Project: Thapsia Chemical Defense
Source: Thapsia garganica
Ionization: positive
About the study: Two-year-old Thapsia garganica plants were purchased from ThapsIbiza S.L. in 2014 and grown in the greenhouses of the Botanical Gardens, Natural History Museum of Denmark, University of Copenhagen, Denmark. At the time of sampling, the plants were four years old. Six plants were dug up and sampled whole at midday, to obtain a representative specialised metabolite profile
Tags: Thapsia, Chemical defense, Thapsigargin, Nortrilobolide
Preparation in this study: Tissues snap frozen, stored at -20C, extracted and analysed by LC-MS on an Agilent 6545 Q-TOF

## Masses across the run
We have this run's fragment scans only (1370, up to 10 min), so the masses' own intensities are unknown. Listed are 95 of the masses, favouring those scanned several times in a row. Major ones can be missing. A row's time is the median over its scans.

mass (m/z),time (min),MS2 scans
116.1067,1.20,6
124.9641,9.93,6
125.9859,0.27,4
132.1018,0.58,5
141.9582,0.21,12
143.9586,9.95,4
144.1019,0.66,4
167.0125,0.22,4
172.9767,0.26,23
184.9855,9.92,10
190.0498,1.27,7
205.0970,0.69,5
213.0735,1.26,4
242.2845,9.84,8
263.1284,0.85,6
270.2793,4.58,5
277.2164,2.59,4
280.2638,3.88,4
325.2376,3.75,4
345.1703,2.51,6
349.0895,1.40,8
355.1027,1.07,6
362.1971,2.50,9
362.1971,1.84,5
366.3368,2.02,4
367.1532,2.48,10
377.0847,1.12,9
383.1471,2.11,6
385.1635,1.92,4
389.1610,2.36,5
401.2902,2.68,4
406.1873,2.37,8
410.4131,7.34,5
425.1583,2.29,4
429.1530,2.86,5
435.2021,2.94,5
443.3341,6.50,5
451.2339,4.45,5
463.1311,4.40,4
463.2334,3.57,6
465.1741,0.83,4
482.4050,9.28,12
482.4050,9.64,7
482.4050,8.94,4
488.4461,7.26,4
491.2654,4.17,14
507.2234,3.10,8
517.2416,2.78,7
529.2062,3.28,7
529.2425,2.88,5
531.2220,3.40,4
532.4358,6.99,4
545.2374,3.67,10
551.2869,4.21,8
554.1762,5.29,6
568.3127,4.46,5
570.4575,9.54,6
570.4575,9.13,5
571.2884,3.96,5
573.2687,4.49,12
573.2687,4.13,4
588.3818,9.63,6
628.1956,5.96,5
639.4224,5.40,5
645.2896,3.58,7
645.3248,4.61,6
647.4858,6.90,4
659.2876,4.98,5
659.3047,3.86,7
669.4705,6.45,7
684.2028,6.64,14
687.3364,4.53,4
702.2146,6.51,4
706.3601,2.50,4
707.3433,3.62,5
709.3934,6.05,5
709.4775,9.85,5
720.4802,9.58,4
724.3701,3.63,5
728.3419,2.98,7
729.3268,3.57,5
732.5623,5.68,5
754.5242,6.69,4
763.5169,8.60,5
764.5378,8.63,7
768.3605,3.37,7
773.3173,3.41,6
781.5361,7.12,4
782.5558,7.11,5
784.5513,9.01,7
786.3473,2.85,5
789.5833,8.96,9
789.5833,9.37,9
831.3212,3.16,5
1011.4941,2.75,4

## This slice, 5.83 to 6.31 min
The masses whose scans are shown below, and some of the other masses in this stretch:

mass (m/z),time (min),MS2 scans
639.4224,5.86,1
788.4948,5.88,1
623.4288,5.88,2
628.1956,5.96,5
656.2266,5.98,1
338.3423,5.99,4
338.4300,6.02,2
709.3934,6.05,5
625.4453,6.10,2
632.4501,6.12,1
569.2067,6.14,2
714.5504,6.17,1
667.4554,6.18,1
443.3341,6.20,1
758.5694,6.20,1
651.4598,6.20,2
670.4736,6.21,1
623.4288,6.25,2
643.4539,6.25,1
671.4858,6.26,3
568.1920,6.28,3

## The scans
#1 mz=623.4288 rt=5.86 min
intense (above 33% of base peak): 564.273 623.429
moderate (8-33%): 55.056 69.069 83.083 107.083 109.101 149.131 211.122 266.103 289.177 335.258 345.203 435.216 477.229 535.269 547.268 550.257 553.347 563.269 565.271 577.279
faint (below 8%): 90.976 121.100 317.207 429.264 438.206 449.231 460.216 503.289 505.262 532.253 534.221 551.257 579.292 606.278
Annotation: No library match. No formula scored well. Fragments with one fitting formula: 109.101 C8H13+, 69.069 C5H9+.

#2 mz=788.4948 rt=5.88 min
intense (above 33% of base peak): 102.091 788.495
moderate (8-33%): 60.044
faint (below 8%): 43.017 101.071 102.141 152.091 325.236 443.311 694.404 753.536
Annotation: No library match. No formula scored well. Fragments with one fitting formula: 101.071 C4H9N2O+, 60.044 C2H6NO+.

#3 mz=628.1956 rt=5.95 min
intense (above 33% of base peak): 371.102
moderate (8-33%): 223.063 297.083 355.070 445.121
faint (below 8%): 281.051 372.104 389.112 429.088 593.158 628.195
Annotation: Likely siloxane background ion.

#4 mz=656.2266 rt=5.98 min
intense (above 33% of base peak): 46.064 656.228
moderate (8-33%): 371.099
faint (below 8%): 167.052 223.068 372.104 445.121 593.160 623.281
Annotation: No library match. Candidate ion formulas, none certain: C40H34NO8+ 0.26. Fragments with one fitting formula: 46.064 C2H8N+.

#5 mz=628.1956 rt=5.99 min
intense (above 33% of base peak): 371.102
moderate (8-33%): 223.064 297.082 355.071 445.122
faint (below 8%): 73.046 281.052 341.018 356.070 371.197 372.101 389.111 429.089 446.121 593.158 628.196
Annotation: Likely siloxane background ion.

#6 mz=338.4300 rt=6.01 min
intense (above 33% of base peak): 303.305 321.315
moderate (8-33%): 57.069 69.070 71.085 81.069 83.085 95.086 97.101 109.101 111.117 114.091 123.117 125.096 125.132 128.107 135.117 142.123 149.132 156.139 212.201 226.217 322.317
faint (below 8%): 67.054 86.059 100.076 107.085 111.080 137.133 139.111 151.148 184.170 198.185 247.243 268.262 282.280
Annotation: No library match. No formula scored well. Fragments with one fitting formula: 137.133 C10H17+, 135.117 C10H15+, 125.132 C9H17+, 123.117 C9H15+, 111.117 C8H15+, 109.101 C8H13+, 107.085 C8H11+, 97.101 C7H13+, 95.086 C7H11+, 86.059 C4H8NO+, 83.085 C6H11+, 81.069 C6H9+, 71.085 C5H11+, 69.070 C5H9+, 67.054 C5H7+, 57.069 C4H9+.

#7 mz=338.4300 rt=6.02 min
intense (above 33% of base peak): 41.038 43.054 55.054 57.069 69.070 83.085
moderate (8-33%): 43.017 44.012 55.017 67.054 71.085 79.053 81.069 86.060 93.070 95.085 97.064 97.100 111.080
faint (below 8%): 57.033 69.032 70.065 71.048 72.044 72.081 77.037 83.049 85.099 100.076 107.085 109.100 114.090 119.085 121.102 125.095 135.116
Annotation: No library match. No formula scored well. Fragments with one fitting formula: 121.102 C9H13+, 97.100 C7H13+, 95.085 C7H11+, 93.070 C7H9+, 86.060 C4H8NO+, 83.085 C6H11+, 81.069 C6H9+, 72.044 C3H6NO+, 71.085 C5H11+, 69.070 C5H9+, 67.054 C5H7+, 57.069 C4H9+, 55.054 C4H7+, 55.017 C3H3O+, 43.054 C3H7+, 43.017 C2H3O+, 41.038 C3H5+.

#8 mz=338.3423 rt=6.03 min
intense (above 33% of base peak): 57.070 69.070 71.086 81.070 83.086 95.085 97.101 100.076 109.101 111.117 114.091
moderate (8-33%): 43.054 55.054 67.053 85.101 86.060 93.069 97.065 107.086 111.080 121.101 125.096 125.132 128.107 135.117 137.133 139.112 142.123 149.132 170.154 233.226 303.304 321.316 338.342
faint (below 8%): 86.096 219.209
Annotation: Ion C22H44NO+, likely [M+H]+ of C22H43NO; structure open. Class: Fatty Acyls.
Fragment ions:
43.054 C3H7+
55.054 C4H7+
57.070 C4H9+
67.053 C5H7+
69.070 C5H9+
71.086 C5H11+
81.070 C6H9+
83.086 C6H11+
85.101 C6H13+
86.060 C4H8NO+
86.096 C5H12N+
93.069 C7H9+
95.085 C7H11+
97.065 C6H9O+
97.101 C7H13+
100.076 C5H10NO+
107.086 C8H11+
109.101 C8H13+
111.080 C7H11O+
111.117 C8H15+
114.091 C6H12NO+
121.101 C9H13+
125.096 C8H13O+
125.132 C9H17+
128.107 C7H14NO+
135.117 C10H15+
137.133 C10H17+
139.112 C9H15O+ (loss of C13H29N)
142.123 C8H16NO+ (loss of C14H28)
149.132 C11H17+
170.154 C10H20NO+ (loss of C12H24)
303.304 C22H39+ (loss of H2O + NH3)
321.316 C22H41O+ (loss of NH3)
338.342 precursor

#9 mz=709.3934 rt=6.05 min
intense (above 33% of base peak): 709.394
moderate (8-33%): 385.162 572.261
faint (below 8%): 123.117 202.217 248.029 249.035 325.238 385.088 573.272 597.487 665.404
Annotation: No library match. Candidate ion formulas, none certain: C39H58NaO10+ 0.10. Mass differences fit CO2 to 665.404.

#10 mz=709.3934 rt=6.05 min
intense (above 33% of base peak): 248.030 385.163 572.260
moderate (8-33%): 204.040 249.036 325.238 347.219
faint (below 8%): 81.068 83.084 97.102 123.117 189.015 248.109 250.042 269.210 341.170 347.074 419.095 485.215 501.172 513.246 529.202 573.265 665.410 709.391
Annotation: Ion formula probably C39H58NaO10+.
Fragment ions:
269.210 C16H29O3+
325.238 C19H33O4+
709.391 precursor

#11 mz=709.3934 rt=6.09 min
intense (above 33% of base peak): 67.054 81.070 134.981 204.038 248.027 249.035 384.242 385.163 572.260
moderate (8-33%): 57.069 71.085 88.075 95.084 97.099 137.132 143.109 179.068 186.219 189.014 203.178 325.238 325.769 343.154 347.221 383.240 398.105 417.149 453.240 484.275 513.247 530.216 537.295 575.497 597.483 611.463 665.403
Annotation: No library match. No formula scored well. Mass differences fit CO2 to 665.403. Fragments with one fitting formula: 88.075 C4H10NO+, 81.070 C6H9+, 71.085 C5H11+, 67.054 C5H7+, 57.069 C4H9+.

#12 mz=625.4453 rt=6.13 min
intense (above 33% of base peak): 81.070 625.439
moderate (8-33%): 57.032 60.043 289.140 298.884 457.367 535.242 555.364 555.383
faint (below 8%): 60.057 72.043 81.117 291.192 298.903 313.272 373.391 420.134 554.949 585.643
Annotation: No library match. No formula scored well. Fragments with one fitting formula: 81.070 C6H9+, 57.032 C3H5O+.

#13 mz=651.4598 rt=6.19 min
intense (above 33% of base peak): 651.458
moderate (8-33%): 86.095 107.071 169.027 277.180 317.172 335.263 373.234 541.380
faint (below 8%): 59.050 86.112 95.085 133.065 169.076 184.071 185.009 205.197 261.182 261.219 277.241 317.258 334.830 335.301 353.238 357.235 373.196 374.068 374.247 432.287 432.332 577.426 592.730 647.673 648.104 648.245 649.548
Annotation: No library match. No formula scored well. Fragments with one fitting formula: 95.085 C7H11+, 86.095 C5H12N+, 59.050 C3H7O+.

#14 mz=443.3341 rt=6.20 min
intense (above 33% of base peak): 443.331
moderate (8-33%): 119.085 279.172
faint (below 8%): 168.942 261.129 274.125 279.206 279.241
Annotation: Ion formula probably C23H48NaO6+. This scan alone may not settle the call.
Fragment ions:
119.085 C9H11+
261.129 C10H22NaO6+ (loss of C13H26)
443.331 precursor
Chance of each structure for C23H48O6 [M+Na]+:
2-[2-[2-[2-(2-tridecoxyethoxy)ethoxy]ethoxy]ethoxy]ethanol, CCCCCCCCCCCCCOCCOCCOCCOCCOCCO: 0.20
CC(C)CCCCCCCCCCOCCOCCOCCOCCOCCO: 0.03
something else: 0.77

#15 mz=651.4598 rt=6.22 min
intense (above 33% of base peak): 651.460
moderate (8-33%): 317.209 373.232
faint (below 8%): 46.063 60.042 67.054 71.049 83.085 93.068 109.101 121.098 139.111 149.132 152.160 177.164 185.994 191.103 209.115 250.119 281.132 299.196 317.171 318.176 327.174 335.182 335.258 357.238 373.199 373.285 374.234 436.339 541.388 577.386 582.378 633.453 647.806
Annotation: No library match. No formula scored well. Fragments with one fitting formula: 149.132 C11H17+, 109.101 C8H13+, 83.085 C6H11+, 67.054 C5H7+.

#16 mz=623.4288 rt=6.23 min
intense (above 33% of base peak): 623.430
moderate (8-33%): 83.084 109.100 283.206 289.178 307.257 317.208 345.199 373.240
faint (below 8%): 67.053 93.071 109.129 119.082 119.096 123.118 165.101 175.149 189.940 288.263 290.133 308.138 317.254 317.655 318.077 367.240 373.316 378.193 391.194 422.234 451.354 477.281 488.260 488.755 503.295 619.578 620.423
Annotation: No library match. No formula scored well. Fragments with one fitting formula: 123.118 C9H15+, 93.071 C7H9+, 83.084 C6H11+.

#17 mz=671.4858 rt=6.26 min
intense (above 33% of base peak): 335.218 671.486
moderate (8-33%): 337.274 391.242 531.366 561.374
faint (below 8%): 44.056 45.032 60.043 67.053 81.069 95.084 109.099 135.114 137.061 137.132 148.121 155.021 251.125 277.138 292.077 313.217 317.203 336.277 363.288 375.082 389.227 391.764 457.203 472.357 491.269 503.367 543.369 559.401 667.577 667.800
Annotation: Ion formula probably C39H68NaO7+. This scan alone may not settle the call.
Fragment ions:
81.069 C6H9+
137.132 C10H17+
251.125 C12H20NaO4+
335.218 C18H32NaO4+
337.274 C21H37O3+
389.227 C21H34NaO5+
391.242 C21H36NaO5+
671.486 precursor
Chance of each structure for C39H68O7 [M+Na]+:
Uvaricin, CCCCCCCCCCC(OC(C)=O)C1CCC(C2CCC(C(O)CCCCCCCCCCCCC3=CC(C)OC3=O)O2)O1: 0.16
CCCCCCCCCCCCC(OC(C)=O)C1CCC(C(CCCCCCCCCCCCC2=CC(C)OC2=O)OC(C)=O)O1: 0.03
CCCCCCCCCCC(OC(C)=O)C1CCC(C2CCC(C(O)CCCCCCCCCCCCC3C=C(C)OC3=O)O2)O1: 0.03
something else: 0.78

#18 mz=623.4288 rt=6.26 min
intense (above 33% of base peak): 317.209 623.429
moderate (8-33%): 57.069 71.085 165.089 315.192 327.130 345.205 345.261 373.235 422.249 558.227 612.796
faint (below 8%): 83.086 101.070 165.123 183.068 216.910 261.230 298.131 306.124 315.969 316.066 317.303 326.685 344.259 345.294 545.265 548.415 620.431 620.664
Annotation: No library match. No formula scored well. Fragments with one fitting formula: 101.070 C4H9N2O+, 71.085 C5H11+, 57.069 C4H9+.

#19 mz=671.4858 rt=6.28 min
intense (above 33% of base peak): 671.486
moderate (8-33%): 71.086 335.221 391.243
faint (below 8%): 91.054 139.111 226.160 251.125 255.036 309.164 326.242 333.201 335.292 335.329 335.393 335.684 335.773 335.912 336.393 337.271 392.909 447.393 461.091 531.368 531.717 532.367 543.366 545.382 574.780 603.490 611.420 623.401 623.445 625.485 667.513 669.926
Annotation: Ion formula probably C39H68NaO7+. This scan alone may not settle the call.
Fragment ions:
71.086 C5H11+
139.111 C9H15O+
251.125 C12H20NaO4+
333.201 C18H30NaO4+
335.221 C20H31O4+
391.243 C21H36NaO5+
671.486 precursor
Chance of each structure for C39H68O7 [M+Na]+:
Uvaricin, CCCCCCCCCCC(OC(C)=O)C1CCC(C2CCC(C(O)CCCCCCCCCCCCC3=CC(C)OC3=O)O2)O1: 0.16
CCCCCCCCCCCCC(OC(C)=O)C1CCC(C(CCCCCCCCCCCCC2=CC(C)OC2=O)OC(C)=O)O1: 0.03
CCCCCCCCCCC(OC(C)=O)C1CCC(C2CCC(C(O)CCCCCCCCCCCCC3C=C(C)OC3=O)O2)O1: 0.03
something else: 0.78

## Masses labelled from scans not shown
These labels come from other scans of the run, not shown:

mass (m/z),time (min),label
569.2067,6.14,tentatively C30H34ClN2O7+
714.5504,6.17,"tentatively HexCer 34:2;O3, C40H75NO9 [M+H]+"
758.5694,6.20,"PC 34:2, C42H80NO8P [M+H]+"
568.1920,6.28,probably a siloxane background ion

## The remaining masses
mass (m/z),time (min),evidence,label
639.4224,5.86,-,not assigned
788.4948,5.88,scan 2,not assigned
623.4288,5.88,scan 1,not assigned
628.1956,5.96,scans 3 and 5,probably a siloxane background ion
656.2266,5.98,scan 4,not assigned
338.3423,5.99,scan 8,probably C22H43NO [M+H]+
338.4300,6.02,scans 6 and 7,not assigned
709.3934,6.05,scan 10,tentatively C39H58NaO10+
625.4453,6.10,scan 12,not assigned
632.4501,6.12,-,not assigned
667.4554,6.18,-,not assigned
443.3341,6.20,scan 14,tentatively C23H48NaO6+
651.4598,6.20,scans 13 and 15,not assigned
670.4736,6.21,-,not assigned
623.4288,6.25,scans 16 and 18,not assigned
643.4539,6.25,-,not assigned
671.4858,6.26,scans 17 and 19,tentatively C39H68NaO7+